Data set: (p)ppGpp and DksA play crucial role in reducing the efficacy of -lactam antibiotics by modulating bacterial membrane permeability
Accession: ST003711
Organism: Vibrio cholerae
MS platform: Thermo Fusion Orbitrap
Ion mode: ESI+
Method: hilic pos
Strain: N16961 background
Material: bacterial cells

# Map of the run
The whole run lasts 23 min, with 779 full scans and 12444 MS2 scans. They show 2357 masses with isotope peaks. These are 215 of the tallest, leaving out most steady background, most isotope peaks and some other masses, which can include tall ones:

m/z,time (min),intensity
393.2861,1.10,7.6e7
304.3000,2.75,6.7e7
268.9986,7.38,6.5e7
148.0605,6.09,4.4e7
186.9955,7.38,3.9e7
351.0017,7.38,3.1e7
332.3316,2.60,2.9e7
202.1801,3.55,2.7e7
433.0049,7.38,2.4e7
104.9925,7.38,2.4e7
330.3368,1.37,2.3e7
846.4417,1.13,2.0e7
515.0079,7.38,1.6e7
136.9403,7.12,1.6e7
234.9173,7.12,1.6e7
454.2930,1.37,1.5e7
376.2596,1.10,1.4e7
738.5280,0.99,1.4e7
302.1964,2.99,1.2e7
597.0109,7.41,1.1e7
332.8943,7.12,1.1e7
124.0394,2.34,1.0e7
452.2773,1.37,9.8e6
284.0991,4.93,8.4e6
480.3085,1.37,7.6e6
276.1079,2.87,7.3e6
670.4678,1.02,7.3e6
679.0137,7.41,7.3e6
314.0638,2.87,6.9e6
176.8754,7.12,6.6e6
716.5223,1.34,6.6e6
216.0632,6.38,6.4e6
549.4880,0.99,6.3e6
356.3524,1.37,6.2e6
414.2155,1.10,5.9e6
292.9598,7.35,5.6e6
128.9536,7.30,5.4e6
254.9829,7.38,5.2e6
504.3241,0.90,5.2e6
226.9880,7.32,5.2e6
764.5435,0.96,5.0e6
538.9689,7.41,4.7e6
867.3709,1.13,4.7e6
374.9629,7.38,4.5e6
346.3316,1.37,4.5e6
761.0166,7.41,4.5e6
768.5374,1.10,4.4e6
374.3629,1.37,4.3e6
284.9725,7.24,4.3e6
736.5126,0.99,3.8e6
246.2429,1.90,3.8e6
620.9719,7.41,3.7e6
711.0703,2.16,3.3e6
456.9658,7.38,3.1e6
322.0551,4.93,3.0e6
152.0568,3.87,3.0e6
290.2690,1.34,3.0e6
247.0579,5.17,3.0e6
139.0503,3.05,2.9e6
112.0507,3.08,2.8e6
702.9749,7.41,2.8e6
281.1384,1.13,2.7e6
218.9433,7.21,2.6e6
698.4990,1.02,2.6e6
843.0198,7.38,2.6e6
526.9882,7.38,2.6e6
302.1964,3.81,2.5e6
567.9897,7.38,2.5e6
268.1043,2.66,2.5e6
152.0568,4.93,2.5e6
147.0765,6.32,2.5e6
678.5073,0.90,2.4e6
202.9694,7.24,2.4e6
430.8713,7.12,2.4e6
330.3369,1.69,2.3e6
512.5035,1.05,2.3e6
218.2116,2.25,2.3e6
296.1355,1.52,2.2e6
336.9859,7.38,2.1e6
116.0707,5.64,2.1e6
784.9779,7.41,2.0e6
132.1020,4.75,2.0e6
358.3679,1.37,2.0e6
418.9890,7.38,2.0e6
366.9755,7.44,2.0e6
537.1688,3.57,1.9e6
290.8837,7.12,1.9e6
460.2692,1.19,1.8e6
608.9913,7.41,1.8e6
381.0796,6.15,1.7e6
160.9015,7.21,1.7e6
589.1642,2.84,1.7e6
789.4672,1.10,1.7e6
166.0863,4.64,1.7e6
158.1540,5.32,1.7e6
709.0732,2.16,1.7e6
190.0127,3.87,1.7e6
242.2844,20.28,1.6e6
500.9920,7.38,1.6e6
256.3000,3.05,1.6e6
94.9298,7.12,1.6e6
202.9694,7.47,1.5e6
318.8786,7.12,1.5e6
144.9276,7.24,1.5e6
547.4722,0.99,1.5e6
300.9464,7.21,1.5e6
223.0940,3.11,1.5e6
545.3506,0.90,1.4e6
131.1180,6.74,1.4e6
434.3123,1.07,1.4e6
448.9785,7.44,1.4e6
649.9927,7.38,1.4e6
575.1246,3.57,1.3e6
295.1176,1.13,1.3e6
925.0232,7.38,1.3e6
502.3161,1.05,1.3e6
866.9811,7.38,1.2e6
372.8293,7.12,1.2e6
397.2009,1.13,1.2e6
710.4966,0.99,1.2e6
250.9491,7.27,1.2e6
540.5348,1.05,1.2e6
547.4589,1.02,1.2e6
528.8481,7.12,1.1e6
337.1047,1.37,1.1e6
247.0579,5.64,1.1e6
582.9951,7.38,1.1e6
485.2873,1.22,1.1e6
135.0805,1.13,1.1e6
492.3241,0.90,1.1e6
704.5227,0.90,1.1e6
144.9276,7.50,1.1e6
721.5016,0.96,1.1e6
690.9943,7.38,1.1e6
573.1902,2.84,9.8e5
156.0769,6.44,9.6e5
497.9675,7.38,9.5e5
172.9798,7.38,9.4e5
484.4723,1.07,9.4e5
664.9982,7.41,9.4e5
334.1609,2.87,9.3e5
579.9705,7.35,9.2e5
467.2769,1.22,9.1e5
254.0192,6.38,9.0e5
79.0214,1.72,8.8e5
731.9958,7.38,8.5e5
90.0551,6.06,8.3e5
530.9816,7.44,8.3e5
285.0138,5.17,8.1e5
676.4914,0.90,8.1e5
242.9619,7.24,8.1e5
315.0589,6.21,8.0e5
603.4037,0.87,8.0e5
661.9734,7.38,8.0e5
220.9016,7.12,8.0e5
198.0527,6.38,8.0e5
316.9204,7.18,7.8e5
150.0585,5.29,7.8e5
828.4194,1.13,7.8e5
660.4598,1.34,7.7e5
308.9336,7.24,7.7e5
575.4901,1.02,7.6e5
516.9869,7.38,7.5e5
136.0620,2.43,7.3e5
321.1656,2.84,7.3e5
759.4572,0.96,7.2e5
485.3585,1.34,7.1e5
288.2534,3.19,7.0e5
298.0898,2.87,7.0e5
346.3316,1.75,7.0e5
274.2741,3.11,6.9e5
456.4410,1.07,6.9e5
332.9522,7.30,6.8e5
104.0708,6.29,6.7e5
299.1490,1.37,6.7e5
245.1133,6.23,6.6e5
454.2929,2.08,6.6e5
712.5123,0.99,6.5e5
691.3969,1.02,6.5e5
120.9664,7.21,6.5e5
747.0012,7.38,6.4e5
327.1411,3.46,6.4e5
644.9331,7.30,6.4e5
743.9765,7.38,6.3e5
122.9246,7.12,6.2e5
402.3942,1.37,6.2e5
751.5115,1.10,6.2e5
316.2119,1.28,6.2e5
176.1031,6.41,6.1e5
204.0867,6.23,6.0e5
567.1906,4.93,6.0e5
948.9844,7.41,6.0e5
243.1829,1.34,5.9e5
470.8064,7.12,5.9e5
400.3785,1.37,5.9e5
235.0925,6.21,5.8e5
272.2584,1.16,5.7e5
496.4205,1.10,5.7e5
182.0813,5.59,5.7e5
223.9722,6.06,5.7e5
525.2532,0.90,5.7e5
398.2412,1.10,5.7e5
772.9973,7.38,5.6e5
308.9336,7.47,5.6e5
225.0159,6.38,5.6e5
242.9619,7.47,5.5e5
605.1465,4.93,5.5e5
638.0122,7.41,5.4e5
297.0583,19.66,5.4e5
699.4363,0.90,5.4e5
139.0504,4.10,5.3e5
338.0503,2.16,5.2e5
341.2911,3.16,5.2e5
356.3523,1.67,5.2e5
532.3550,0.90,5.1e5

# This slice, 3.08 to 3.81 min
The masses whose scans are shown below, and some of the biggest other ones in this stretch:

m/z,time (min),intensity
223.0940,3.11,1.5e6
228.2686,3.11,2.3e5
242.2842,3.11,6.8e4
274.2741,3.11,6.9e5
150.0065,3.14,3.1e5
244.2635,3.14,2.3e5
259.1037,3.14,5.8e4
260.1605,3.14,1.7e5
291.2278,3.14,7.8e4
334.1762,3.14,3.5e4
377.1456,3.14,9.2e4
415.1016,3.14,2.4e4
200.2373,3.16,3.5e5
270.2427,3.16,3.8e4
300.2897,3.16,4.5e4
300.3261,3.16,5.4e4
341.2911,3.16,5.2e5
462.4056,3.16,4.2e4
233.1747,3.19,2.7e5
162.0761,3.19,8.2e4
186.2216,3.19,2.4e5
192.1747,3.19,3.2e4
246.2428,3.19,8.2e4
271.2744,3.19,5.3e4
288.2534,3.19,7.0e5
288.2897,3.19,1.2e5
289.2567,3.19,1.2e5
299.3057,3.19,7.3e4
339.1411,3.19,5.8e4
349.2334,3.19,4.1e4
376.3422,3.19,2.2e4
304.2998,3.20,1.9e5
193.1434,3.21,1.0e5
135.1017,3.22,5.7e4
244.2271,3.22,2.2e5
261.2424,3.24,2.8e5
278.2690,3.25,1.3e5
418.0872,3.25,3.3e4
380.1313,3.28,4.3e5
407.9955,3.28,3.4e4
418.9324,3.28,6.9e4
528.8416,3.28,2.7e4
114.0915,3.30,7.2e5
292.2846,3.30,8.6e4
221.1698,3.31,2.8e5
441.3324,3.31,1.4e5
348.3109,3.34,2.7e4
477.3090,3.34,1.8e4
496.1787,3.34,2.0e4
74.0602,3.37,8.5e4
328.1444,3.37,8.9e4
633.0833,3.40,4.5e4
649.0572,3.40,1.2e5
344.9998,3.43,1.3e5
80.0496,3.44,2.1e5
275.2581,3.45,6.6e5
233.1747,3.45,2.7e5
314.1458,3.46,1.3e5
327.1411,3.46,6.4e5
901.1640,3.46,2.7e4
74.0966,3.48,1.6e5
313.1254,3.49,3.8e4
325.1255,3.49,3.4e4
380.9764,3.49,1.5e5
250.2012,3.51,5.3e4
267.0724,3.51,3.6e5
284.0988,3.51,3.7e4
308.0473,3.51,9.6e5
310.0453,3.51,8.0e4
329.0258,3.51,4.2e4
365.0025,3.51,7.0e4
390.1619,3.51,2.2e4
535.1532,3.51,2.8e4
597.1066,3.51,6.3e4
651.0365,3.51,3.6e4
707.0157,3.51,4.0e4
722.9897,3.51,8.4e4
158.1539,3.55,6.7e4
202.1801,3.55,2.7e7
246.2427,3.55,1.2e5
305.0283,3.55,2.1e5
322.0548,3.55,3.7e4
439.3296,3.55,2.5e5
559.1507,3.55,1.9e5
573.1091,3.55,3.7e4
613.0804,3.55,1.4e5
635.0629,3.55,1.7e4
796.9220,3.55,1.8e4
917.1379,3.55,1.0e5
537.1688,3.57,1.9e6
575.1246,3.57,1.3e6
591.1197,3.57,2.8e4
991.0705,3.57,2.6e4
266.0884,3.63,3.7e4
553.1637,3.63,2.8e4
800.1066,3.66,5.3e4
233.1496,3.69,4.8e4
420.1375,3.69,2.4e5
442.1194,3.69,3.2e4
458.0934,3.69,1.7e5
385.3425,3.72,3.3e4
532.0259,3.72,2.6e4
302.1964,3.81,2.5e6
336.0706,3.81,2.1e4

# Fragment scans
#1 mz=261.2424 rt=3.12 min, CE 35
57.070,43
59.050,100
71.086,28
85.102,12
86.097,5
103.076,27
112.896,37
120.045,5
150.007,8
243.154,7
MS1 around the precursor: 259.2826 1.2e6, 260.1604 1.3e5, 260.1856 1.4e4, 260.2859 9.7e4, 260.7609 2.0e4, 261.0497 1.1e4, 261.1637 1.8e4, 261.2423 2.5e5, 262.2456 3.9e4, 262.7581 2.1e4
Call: Ion C15H33O3+, likely [M+H]+ of C15H32O3; structure open.
Assigned peaks:
57.070 C4H9+
59.050 C3H7O+
71.086 C5H11+
85.102 C6H13+
103.076 C5H11O2+
Candidates for C15H32O3 [M+H]+, with the chance of each:
1-[2-(2-methoxyethoxy)ethoxy]decane, CCCCCCCCCCOCCOCCOC (45%)
not listed (55%)

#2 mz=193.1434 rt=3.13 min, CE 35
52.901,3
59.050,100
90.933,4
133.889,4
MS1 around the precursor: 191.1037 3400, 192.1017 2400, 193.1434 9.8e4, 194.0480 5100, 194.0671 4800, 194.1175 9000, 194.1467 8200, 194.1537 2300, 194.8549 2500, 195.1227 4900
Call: Composition C9H21O4+; not identified further.
Assigned peaks:
59.050 C3H7O+

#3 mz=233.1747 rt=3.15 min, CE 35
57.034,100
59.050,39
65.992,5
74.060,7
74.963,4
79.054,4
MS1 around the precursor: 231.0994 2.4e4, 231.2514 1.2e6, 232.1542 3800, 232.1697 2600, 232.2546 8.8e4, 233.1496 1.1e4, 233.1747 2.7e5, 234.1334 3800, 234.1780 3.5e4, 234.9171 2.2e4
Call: Composition C12H25O4+; not identified further.
Assigned peaks:
57.034 C3H5O+
59.050 C3H7O+
79.054 C6H7+
Candidates, with the chance of each:
C=CCOCC(C)OCC(C)OCC(C)O as [M+H]+ (5%)
Tetrapropylene glycol, CC(O)COC(C)COC(C)COC(C)CO as [M+H-H2O]+ (5%)
not listed (90%)

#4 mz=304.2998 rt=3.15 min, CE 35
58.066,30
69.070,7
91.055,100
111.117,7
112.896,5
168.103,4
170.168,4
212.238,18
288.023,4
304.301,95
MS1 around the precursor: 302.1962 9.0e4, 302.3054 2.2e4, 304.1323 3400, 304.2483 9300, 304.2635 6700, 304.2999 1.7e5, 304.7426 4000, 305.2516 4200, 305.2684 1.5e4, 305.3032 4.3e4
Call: [M]+ of C21H38N: Benzododecinium, CCCCCCCCCCCC[N+](C)(C)Cc1ccccc1, or an isomer much like it.
Assigned peaks:
58.066 C3H8N+
69.070 C5H9+
91.055 C7H7+
111.117 C8H15+
212.238 C14H30N+ (C7H8 lost)
304.301 C21H38N+ (precursor)

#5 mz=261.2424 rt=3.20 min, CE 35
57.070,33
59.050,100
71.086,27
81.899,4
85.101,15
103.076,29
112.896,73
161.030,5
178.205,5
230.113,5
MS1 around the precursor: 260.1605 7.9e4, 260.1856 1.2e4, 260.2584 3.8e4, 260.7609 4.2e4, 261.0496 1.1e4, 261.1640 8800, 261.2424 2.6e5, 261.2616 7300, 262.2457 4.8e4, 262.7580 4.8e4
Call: Ion C15H33O3+, likely [M+H]+ of C15H32O3; structure open.
Assigned peaks:
57.070 C4H9+
59.050 C3H7O+
71.086 C5H11+
85.101 C6H13+
103.076 C5H11O2+
Candidates for C15H32O3 [M+H]+, with the chance of each:
1-[2-(2-methoxyethoxy)ethoxy]decane, CCCCCCCCCCOCCOCCOC (45%)
not listed (55%)

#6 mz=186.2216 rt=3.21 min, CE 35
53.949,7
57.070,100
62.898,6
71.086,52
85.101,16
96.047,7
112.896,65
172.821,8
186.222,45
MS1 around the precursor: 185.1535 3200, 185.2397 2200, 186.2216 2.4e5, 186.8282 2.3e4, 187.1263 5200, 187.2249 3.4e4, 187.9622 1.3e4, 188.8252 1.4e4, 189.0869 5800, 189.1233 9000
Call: Composition C12H28N+; not identified further.
Assigned peaks:
57.070 C4H9+
71.086 C5H11+
85.101 C6H13+
186.222 C12H28N+ (precursor)

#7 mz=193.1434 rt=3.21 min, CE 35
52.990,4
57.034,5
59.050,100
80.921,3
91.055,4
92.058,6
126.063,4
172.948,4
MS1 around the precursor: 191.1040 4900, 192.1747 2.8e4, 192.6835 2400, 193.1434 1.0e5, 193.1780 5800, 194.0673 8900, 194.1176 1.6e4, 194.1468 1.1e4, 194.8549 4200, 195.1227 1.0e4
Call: Ion C9H21O4+, likely [M+H]+ of C9H20O4; structure open. Likely class: Organooxygen compounds.
Assigned peaks:
57.034 C3H5O+
59.050 C3H7O+
91.055 C7H7+
Candidates for C9H20O4 [M+H]+, with the chance of each:
2-[2-(2-hydroxypropoxy)propoxy]propan-1-ol, CC(O)COC(C)COC(C)CO (19%)
1-[2-(2-hydroxypropoxy)propoxy]propan-2-ol, CC(O)COCC(C)OCC(C)O (10%)
3-[3-(3-hydroxypropoxy)propoxy]propan-1-ol, OCCCOCCCOCCCO (7%)
not listed (64%)

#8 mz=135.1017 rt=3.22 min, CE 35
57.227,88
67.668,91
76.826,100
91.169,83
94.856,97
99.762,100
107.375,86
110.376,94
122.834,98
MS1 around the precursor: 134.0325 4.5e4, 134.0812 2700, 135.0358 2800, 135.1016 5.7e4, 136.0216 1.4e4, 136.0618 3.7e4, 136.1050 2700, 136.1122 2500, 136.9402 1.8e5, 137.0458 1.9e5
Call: Composition C6H15O3+; not identified further. A better scan would help confirm this. Much of the strong signal is not assigned to this ion.

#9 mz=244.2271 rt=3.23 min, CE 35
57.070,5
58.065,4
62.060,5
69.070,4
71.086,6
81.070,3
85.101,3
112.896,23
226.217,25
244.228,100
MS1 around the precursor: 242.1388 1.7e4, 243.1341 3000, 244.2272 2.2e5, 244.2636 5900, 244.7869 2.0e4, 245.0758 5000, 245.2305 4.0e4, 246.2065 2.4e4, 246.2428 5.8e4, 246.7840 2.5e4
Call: Ion C14H30NO2+, likely [M+H]+ of C14H29NO2; structure open.
Assigned peaks:
57.070 C4H9+
58.065 C3H8N+
62.060 C2H8NO+
69.070 C5H9+
71.086 C5H11+
81.070 C6H9+
85.101 C6H13+
226.217 C14H28NO+ (H2O lost)
244.228 C14H30NO2+ (precursor)

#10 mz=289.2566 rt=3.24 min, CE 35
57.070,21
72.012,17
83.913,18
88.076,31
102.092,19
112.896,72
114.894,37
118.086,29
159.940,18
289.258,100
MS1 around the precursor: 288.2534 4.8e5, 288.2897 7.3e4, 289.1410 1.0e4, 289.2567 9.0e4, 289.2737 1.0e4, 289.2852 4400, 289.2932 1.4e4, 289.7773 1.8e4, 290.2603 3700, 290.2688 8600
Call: Composition C16H34NO3+; not identified further. What was isolated is the M+1 isotope of that ion.

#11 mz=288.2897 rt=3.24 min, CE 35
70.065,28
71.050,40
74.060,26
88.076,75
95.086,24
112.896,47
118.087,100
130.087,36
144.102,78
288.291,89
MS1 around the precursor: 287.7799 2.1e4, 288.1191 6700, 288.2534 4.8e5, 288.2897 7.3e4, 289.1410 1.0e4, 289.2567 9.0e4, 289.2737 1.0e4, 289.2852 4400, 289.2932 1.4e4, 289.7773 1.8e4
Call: Best ion formula, uncertain: C17H38NO2+. The spectrum may be mixed.
Assigned peaks:
70.065 C4H8N+
71.050 C4H7O+
74.060 C3H8NO+
88.076 C4H10NO+
95.086 C7H11+
118.087 C5H12NO2+
288.291 C17H38NO2+ (precursor)

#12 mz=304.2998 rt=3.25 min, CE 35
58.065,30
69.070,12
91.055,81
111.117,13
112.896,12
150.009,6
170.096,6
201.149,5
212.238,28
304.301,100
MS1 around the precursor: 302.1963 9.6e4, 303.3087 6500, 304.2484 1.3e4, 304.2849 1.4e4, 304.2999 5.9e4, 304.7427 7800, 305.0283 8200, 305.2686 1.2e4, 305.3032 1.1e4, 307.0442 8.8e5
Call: [M]+ of C21H38N: Benzododecinium, CCCCCCCCCCCC[N+](C)(C)Cc1ccccc1, or an isomer much like it.
Assigned peaks:
58.065 C3H8N+
69.070 C5H9+
91.055 C7H7+
111.117 C8H15+
212.238 C14H30N+ (C7H8 lost)
304.301 C21H38N+ (precursor)

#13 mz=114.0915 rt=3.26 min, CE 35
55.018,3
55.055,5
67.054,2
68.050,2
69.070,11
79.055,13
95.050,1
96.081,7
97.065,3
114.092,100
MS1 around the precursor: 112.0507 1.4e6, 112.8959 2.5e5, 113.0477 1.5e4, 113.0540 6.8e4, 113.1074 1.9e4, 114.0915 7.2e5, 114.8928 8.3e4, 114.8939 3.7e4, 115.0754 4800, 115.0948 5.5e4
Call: Composition C6H12NO+; not identified further.
Assigned peaks:
55.018 C3H3O+ (C3H9N lost)
55.055 C4H7+ (C2H5NO lost)
67.054 C5H7+ (CH5NO lost)
68.050 C4H6N+ (C2H6O lost)
69.070 C5H9+ (CH3NO lost)
79.055 C6H7+ (H2O + NH3 lost)
96.081 C6H10N+ (H2O lost)
97.065 C6H9O+ (NH3 lost)
114.092 C6H12NO+ (precursor)

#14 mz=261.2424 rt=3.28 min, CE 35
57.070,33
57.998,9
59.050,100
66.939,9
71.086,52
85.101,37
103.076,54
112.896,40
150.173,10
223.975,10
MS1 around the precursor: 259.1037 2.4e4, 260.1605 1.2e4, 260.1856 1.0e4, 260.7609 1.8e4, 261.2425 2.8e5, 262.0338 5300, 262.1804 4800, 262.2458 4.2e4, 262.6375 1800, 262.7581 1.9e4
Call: Ion C15H33O3+, likely [M+H]+ of C15H32O3; structure open. Likely class: Organooxygen compounds.
Assigned peaks:
57.070 C4H9+
59.050 C3H7O+
71.086 C5H11+
85.101 C6H13+
103.076 C5H11O2+
Candidates for C15H32O3 [M+H]+, with the chance of each:
1-[2-(2-methoxyethoxy)ethoxy]decane, CCCCCCCCCCOCCOCCOC (45%)
not listed (55%)

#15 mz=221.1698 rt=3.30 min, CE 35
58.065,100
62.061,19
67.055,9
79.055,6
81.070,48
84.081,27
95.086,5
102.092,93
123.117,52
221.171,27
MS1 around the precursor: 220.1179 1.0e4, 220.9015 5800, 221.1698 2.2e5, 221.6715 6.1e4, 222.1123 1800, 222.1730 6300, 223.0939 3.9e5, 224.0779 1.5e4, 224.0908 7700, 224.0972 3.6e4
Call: Reads as multiply charged ion. This ion alone may not settle the call.

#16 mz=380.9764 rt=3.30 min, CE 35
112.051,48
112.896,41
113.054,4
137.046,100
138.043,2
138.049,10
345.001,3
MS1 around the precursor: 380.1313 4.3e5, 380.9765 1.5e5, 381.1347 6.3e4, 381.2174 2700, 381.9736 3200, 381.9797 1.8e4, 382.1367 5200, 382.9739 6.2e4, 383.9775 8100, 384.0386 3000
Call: No formula scored well. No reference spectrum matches.

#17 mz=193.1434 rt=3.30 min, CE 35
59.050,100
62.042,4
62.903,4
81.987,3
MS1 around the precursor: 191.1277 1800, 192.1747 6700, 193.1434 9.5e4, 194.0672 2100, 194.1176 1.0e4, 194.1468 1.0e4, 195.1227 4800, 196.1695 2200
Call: Composition C9H21O4+; not identified further.
Assigned peaks:
59.050 C3H7O+

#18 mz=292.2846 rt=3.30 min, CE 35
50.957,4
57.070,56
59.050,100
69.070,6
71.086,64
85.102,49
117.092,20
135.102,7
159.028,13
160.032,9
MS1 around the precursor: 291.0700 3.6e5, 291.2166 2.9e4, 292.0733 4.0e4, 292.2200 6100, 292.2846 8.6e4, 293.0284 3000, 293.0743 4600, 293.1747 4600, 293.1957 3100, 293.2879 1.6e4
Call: Ion C16H38NO3+, likely [M+NH4]+ of C16H34O3; structure open.
Assigned peaks:
57.070 C4H9+
59.050 C3H7O+
69.070 C5H9+
71.086 C5H11+
85.102 C6H13+
117.092 C6H13O2+
135.102 C6H15O3+

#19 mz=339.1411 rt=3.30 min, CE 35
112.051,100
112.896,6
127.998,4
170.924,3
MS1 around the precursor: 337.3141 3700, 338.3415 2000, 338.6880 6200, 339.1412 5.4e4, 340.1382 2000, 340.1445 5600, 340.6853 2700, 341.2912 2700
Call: Best ion formula, uncertain: C13H19N6O5+.
Assigned peaks:
112.051 C4H6N3O+

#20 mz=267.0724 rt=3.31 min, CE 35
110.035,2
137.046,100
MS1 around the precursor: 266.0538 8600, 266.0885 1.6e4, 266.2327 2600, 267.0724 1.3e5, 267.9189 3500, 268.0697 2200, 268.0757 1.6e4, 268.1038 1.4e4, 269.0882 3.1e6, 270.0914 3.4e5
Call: Ion C10H11N4O5+, likely [M+H]+ of C10H10N4O5; structure open.
Assigned peaks:
137.046 C5H5N4O+
Candidates for C10H10N4O5 [M+H]+, with the chance of each:
O=CC(CO)OC(C=O)n1cnc2c(=O)[nH]cnc21 (45%)
not listed (55%)

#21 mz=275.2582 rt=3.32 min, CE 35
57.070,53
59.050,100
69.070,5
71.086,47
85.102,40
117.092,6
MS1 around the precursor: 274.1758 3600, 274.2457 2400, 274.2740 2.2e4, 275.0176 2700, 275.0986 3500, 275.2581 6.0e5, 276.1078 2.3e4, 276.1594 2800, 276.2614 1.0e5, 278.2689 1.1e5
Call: Ion C16H35O3+, likely [M+H]+ of C16H34O3; structure open.
Assigned peaks:
57.070 C4H9+
59.050 C3H7O+
69.070 C5H9+
71.086 C5H11+
85.102 C6H13+
117.092 C6H13O2+
Candidates for C16H34O3 [M+H]+, with the chance of each:
1-(1-decoxypropan-2-yloxy)propan-2-ol, CCCCCCCCCCOCC(C)OCC(C)O (11%)
CC(C)CCCC(C)CCOCC(C)OCC(C)O (in silico) (8%)
not listed (81%)

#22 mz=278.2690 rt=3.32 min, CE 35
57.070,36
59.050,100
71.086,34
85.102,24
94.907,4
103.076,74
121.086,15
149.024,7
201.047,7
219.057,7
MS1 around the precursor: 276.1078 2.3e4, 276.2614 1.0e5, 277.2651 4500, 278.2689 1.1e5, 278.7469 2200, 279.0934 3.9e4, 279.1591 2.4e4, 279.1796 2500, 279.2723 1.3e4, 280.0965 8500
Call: [M+NH4]+ of C15H32O3; a weak lead is 1-[2-(2-methoxyethoxy)ethoxy]decane, CCCCCCCCCCOCCOCCOC or something close to it.
Assigned peaks:
57.070 C4H9+
59.050 C3H7O+
71.086 C5H11+
85.102 C6H13+
103.076 C5H11O2+
121.086 C5H13O3+

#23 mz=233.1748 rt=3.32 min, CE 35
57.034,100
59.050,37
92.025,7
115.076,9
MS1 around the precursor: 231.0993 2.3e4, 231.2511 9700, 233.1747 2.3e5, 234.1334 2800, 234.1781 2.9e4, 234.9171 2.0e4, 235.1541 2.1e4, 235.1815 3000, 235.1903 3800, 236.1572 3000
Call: Ion C12H25O4+, likely [M+H]+ of C12H24O4; structure open.
Assigned peaks:
57.034 C3H5O+
59.050 C3H7O+
115.076 C6H11O2+

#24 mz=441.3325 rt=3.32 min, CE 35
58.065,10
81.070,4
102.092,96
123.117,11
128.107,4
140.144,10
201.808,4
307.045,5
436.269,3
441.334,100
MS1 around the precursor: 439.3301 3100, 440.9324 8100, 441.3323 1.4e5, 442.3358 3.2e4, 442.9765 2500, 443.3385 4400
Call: Composition C24H45N2O5+; not identified further. Likely class: Piperidines.
Assigned peaks:
58.065 C3H8N+
81.070 C6H9+
102.092 C5H12NO+
123.117 C9H15+
140.144 C9H18N+
441.334 C24H45N2O5+ (precursor)

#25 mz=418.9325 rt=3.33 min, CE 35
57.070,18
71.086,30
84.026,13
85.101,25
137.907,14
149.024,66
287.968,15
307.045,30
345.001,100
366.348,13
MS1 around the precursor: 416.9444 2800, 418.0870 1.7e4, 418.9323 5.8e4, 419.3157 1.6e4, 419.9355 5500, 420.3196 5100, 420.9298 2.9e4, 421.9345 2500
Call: No formula scored well. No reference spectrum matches.

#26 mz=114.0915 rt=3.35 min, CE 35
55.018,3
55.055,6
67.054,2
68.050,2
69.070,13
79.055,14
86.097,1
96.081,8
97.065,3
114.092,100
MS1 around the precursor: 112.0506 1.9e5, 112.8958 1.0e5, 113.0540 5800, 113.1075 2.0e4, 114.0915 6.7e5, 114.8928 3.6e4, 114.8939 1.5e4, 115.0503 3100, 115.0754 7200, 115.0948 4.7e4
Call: Composition C6H12NO+; not identified further.
Assigned peaks:
55.018 C3H3O+ (C3H9N lost)
55.055 C4H7+ (C2H5NO lost)
67.054 C5H7+ (CH5NO lost)
68.050 C4H6N+ (C2H6O lost)
69.070 C5H9+ (CH3NO lost)
79.055 C6H7+ (H2O + NH3 lost)
86.097 C5H12N+ (CO lost)
96.081 C6H10N+ (H2O lost)
97.065 C6H9O+ (NH3 lost)
114.092 C6H12NO+ (precursor)

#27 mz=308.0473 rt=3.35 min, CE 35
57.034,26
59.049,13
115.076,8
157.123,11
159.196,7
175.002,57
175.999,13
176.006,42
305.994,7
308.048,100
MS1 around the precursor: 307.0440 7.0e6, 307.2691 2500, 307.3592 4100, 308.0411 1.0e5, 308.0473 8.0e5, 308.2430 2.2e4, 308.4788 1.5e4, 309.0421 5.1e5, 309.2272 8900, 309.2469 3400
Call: Losses from the precursor: C5H8O4 to 176.006. No formula scored well. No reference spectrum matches.

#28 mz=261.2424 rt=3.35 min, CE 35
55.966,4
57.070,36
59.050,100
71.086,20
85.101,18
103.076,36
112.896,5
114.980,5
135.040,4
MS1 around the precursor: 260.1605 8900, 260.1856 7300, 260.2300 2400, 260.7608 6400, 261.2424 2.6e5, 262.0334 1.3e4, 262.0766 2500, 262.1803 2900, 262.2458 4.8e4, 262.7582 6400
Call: Ion C15H33O3+, likely [M+H]+ of C15H32O3; structure open.
Assigned peaks:
57.070 C4H9+
59.050 C3H7O+
71.086 C5H11+
85.101 C6H13+
103.076 C5H11O2+
Candidates for C15H32O3 [M+H]+, with the chance of each:
1-[2-(2-methoxyethoxy)ethoxy]decane, CCCCCCCCCCOCCOCCOC (45%)
not listed (55%)

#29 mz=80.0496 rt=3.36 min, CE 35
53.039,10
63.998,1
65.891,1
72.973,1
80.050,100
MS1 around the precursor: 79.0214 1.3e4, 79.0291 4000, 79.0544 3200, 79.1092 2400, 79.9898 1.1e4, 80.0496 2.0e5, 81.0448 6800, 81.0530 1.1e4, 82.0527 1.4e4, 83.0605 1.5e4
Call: Composition C5H6N+; not identified further.
Assigned peaks:
53.039 C4H5+ (HCN lost)
80.050 C5H6N+ (precursor)

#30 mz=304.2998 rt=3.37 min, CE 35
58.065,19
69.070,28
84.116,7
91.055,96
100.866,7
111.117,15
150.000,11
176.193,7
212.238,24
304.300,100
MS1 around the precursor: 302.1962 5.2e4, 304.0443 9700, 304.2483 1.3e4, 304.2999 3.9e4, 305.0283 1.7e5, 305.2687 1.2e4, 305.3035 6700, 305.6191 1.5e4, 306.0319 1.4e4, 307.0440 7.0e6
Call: [M]+ of C21H38N: Benzododecinium, CCCCCCCCCCCC[N+](C)(C)Cc1ccccc1, or an isomer much like it.
Assigned peaks:
58.065 C3H8N+
69.070 C5H9+
91.055 C7H7+
111.117 C8H15+
212.238 C14H30N+ (C7H8 lost)
304.300 C21H38N+ (precursor)

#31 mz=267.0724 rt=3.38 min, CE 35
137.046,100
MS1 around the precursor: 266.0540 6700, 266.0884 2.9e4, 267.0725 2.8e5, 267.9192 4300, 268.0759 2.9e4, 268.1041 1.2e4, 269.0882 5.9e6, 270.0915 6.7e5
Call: Ion C10H11N4O5+, likely [M+H]+ of C10H10N4O5; structure open.
Assigned peaks:
137.046 C5H5N4O+
Candidates for C10H10N4O5 [M+H]+, with the chance of each:
O=CC(CO)OC(C=O)n1cnc2c(=O)[nH]cnc21 (15%)
not listed (85%)

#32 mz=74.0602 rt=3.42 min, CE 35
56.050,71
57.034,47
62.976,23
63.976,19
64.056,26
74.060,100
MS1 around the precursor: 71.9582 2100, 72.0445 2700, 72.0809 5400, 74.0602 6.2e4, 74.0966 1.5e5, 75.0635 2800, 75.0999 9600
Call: Ion C3H8NO+, likely [M+H]+ of C3H7NO; structure open. The spectrum may be mixed.
Assigned peaks:
56.050 C3H6N+ (H2O lost)
57.034 C3H5O+ (NH3 lost)
74.060 C3H8NO+ (precursor)
Candidates for C3H7NO [M+H]+, with the chance of each:
Propanamide, CCC(N)=O (35%)
N-Methylacetamide, CNC(C)=O (10%)
3-aminoprop-2-en-1-ol, NC=CCO (7%)
not listed (48%)

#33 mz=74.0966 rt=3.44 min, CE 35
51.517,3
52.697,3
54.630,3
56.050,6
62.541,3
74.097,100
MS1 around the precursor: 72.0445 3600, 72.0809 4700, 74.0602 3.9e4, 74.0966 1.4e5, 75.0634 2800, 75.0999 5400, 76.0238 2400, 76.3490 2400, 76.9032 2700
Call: Composition C4H12N+; not identified further. A better scan would help confirm this.

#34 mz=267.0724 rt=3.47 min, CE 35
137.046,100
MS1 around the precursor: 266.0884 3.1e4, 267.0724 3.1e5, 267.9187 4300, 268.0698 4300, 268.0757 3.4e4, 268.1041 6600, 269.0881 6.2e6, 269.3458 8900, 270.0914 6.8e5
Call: Ion C10H11N4O5+, likely [M+H]+ of C10H10N4O5; structure open.
Assigned peaks:
137.046 C5H5N4O+
Candidates for C10H10N4O5 [M+H]+, with the chance of each:
O=CC(CO)OC(C=O)n1cnc2c(=O)[nH]cnc21 (45%)
not listed (55%)

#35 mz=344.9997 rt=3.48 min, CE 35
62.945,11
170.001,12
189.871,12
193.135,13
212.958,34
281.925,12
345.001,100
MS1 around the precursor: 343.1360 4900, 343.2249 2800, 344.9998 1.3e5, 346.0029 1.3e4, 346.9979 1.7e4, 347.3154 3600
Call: Reads as inorganic or metal-containing ion.

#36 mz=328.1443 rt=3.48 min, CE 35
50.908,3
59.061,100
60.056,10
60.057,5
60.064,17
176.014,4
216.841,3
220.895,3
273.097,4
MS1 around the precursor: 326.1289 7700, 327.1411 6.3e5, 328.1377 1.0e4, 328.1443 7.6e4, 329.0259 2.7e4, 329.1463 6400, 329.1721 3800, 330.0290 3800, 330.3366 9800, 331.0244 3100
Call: Tentative formulas, best first: C21H18N3O+, score 0.88. The first would be C21H17N3O as [M+H]+. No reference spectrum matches.

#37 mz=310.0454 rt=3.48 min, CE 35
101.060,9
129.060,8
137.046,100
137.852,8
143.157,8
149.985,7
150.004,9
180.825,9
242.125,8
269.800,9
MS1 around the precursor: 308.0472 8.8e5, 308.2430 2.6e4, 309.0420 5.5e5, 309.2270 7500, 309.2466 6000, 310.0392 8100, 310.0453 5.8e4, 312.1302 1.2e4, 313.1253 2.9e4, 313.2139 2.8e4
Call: No formula scored well. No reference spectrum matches.

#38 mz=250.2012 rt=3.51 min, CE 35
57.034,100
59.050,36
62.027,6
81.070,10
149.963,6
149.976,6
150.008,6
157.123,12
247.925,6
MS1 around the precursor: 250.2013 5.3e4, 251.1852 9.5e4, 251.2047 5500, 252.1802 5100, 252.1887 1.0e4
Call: Ion C12H28NO4+, likely [M+NH4]+ of C12H24O4; structure open.
Assigned peaks:
57.034 C3H5O+
59.050 C3H7O+
81.070 C6H9+
157.123 C9H17O2+
Candidates for C12H24O4 [M+NH4]+, with the chance of each:
C=CCOCC(C)OCC(C)OCC(C)O (25%)
2-[2-(2-prop-2-enoxypropoxy)propoxy]propan-1-ol, C=CCOC(C)COC(C)COC(C)CO (10%)
not listed (65%)

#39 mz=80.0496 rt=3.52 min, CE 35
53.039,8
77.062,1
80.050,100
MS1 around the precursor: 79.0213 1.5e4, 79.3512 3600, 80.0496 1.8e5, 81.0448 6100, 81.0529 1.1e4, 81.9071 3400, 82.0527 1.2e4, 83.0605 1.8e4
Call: Composition C5H6N+; not identified further. A better scan would help confirm this.
Assigned peaks:
53.039 C4H5+ (HCN lost)
80.050 C5H6N+ (precursor)

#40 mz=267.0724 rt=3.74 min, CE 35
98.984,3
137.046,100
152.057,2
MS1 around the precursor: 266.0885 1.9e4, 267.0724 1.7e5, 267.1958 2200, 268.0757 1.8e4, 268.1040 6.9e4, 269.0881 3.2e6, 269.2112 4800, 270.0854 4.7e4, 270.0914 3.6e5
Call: Ion C10H11N4O5+, likely [M+H]+ of C10H10N4O5; structure open.
Assigned peaks:
137.046 C5H5N4O+
Candidates for C10H10N4O5 [M+H]+, with the chance of each:
O=CC(CO)OC(C=O)n1cnc2c(=O)[nH]cnc21 (15%)
5'-dehydroinosine, O=CC1OC(n2cnc3c(O)ncnc32)C(O)C1O (3%)
not listed (82%)

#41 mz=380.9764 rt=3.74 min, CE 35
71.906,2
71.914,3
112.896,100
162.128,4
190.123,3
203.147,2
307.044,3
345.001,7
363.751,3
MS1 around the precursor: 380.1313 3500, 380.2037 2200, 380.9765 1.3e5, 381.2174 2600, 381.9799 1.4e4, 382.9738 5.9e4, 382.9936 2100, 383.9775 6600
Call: Reads as inorganic or metal-containing ion. A better scan would help confirm this.

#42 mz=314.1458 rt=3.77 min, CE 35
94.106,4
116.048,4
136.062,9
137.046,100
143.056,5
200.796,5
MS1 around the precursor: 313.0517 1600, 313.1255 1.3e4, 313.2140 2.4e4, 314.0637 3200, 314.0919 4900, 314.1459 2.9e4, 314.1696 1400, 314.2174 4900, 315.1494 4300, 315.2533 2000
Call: Best ion formula, uncertain: C12H20N5O5+.
Assigned peaks:
136.062 C5H6N5+
137.046 C5H5N4O+
143.056 C4H7N4O2+

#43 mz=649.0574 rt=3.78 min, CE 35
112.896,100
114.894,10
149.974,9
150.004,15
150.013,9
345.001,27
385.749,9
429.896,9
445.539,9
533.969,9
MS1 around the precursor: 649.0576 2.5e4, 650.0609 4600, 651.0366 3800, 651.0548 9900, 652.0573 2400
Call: Reads as inorganic or metal-containing ion.

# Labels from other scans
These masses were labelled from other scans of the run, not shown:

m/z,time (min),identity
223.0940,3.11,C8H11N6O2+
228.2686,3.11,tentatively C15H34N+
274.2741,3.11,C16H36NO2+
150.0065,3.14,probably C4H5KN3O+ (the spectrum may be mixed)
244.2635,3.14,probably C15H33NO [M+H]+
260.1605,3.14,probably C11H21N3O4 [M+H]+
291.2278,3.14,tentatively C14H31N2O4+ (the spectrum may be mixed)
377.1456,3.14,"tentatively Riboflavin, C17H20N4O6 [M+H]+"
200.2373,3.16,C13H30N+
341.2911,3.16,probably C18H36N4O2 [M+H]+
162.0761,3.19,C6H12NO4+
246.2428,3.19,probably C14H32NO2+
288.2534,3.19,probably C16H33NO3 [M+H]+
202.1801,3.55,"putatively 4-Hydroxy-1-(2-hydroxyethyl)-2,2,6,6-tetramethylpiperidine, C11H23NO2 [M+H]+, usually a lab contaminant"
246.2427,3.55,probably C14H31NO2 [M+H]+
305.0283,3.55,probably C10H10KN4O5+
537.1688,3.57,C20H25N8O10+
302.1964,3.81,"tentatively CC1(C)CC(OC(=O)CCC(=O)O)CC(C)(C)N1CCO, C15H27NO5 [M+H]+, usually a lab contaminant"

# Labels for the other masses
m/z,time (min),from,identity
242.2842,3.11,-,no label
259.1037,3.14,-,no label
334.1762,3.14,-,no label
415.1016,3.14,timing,probably [M+K]+ of the molecule that gives 377.1456 (tentatively Riboflavin)
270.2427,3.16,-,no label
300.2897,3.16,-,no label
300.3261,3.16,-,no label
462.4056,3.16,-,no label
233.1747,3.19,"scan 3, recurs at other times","C12H25O4+ (perhaps background, or a peak's tail)"
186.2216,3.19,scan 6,C12H28N+
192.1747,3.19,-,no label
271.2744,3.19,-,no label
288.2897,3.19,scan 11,tentatively C17H38NO2+ (the spectrum may be mixed)
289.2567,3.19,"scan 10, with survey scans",probably an isotope peak of 288.2534
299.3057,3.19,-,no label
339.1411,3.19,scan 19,tentatively C13H19N6O5+
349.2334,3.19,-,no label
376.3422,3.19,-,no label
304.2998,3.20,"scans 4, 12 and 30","Benzododecinium or an isomer, C21H38N [M]+, usually a lab contaminant"
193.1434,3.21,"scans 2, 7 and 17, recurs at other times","probably C9H20O4 [M+H]+ (perhaps background, or a peak's tail)"
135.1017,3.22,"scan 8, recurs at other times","probably C6H15O3+ (the spectrum may be mixed) (perhaps background, or a peak's tail)"
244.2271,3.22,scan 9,probably C14H29NO2 [M+H]+
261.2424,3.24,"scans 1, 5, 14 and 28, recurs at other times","probably C15H32O3 [M+H]+ (perhaps background, or a peak's tail)"
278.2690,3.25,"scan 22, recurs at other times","tentatively 1-[2-(2-methoxyethoxy)ethoxy]decane or an isomer, C15H32O3 [M+NH4]+, usually a lab contaminant (perhaps background, or a peak's tail)"
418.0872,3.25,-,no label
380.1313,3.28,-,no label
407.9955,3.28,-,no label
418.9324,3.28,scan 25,no label
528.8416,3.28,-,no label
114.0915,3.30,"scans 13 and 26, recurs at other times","C6H12NO+ (perhaps background, or a peak's tail)"
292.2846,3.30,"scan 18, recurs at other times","probably C16H34O3 [M+NH4]+ (perhaps background, or a peak's tail)"
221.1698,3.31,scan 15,probably a multiply charged ion
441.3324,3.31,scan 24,C24H45N2O5+
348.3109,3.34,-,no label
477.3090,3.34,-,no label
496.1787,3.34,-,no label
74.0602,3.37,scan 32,probably C3H7NO [M+H]+ (the spectrum may be mixed)
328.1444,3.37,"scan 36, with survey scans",probably an isotope peak of 327.1411
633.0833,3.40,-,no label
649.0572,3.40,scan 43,probably an inorganic or metal-containing ion
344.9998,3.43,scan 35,probably an inorganic or metal-containing ion
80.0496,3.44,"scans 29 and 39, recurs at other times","C5H6N+ (perhaps background, or a peak's tail)"
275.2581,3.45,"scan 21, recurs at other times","probably C16H34O3 [M+H]+ (perhaps background, or a peak's tail)"
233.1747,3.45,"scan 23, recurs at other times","probably C12H24O4 [M+H]+ (perhaps background, or a peak's tail)"
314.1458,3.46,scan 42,tentatively C12H20N5O5+
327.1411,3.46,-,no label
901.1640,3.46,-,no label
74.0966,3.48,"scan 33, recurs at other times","probably C4H12N+ (perhaps background, or a peak's tail)"
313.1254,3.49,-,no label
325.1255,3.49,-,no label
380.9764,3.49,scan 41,probably an inorganic or metal-containing ion
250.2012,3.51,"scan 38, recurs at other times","probably C12H24O4 [M+NH4]+ (perhaps background, or a peak's tail)"
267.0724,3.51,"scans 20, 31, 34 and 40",probably C10H10N4O5 [M+H]+
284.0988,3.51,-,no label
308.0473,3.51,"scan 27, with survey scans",probably an isotope peak of 307.0440
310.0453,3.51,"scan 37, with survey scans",probably an isotope peak of 307.0440
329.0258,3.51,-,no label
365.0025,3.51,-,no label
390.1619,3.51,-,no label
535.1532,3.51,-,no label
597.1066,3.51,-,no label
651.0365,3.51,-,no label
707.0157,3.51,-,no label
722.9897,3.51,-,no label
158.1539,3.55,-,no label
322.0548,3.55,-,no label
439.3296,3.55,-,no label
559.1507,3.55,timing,probably [M+Na]+ of the molecule that gives 537.1688 (C20H24N8O10)
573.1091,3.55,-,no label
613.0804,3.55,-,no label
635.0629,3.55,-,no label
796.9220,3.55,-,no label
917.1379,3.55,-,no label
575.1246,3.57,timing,probably [M+K]+ of the molecule that gives 537.1688 (C20H24N8O10)
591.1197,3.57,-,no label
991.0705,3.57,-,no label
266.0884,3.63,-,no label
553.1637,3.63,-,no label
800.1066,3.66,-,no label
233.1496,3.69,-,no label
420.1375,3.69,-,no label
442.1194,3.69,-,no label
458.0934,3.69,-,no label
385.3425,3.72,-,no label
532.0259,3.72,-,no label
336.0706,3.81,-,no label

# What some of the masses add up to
- At 3.14 min, 2 masses probably come from one molecule, tentatively Riboflavin (C17H20N4O6): 377.1456 [M+H]+ and 415.1016 [M+K]+.
- At 3.57 min, 3 masses probably come from one molecule, C20H24N8O10: 537.1688 [M+H]+, 559.1507 [M+Na]+ and 575.1246 [M+K]+.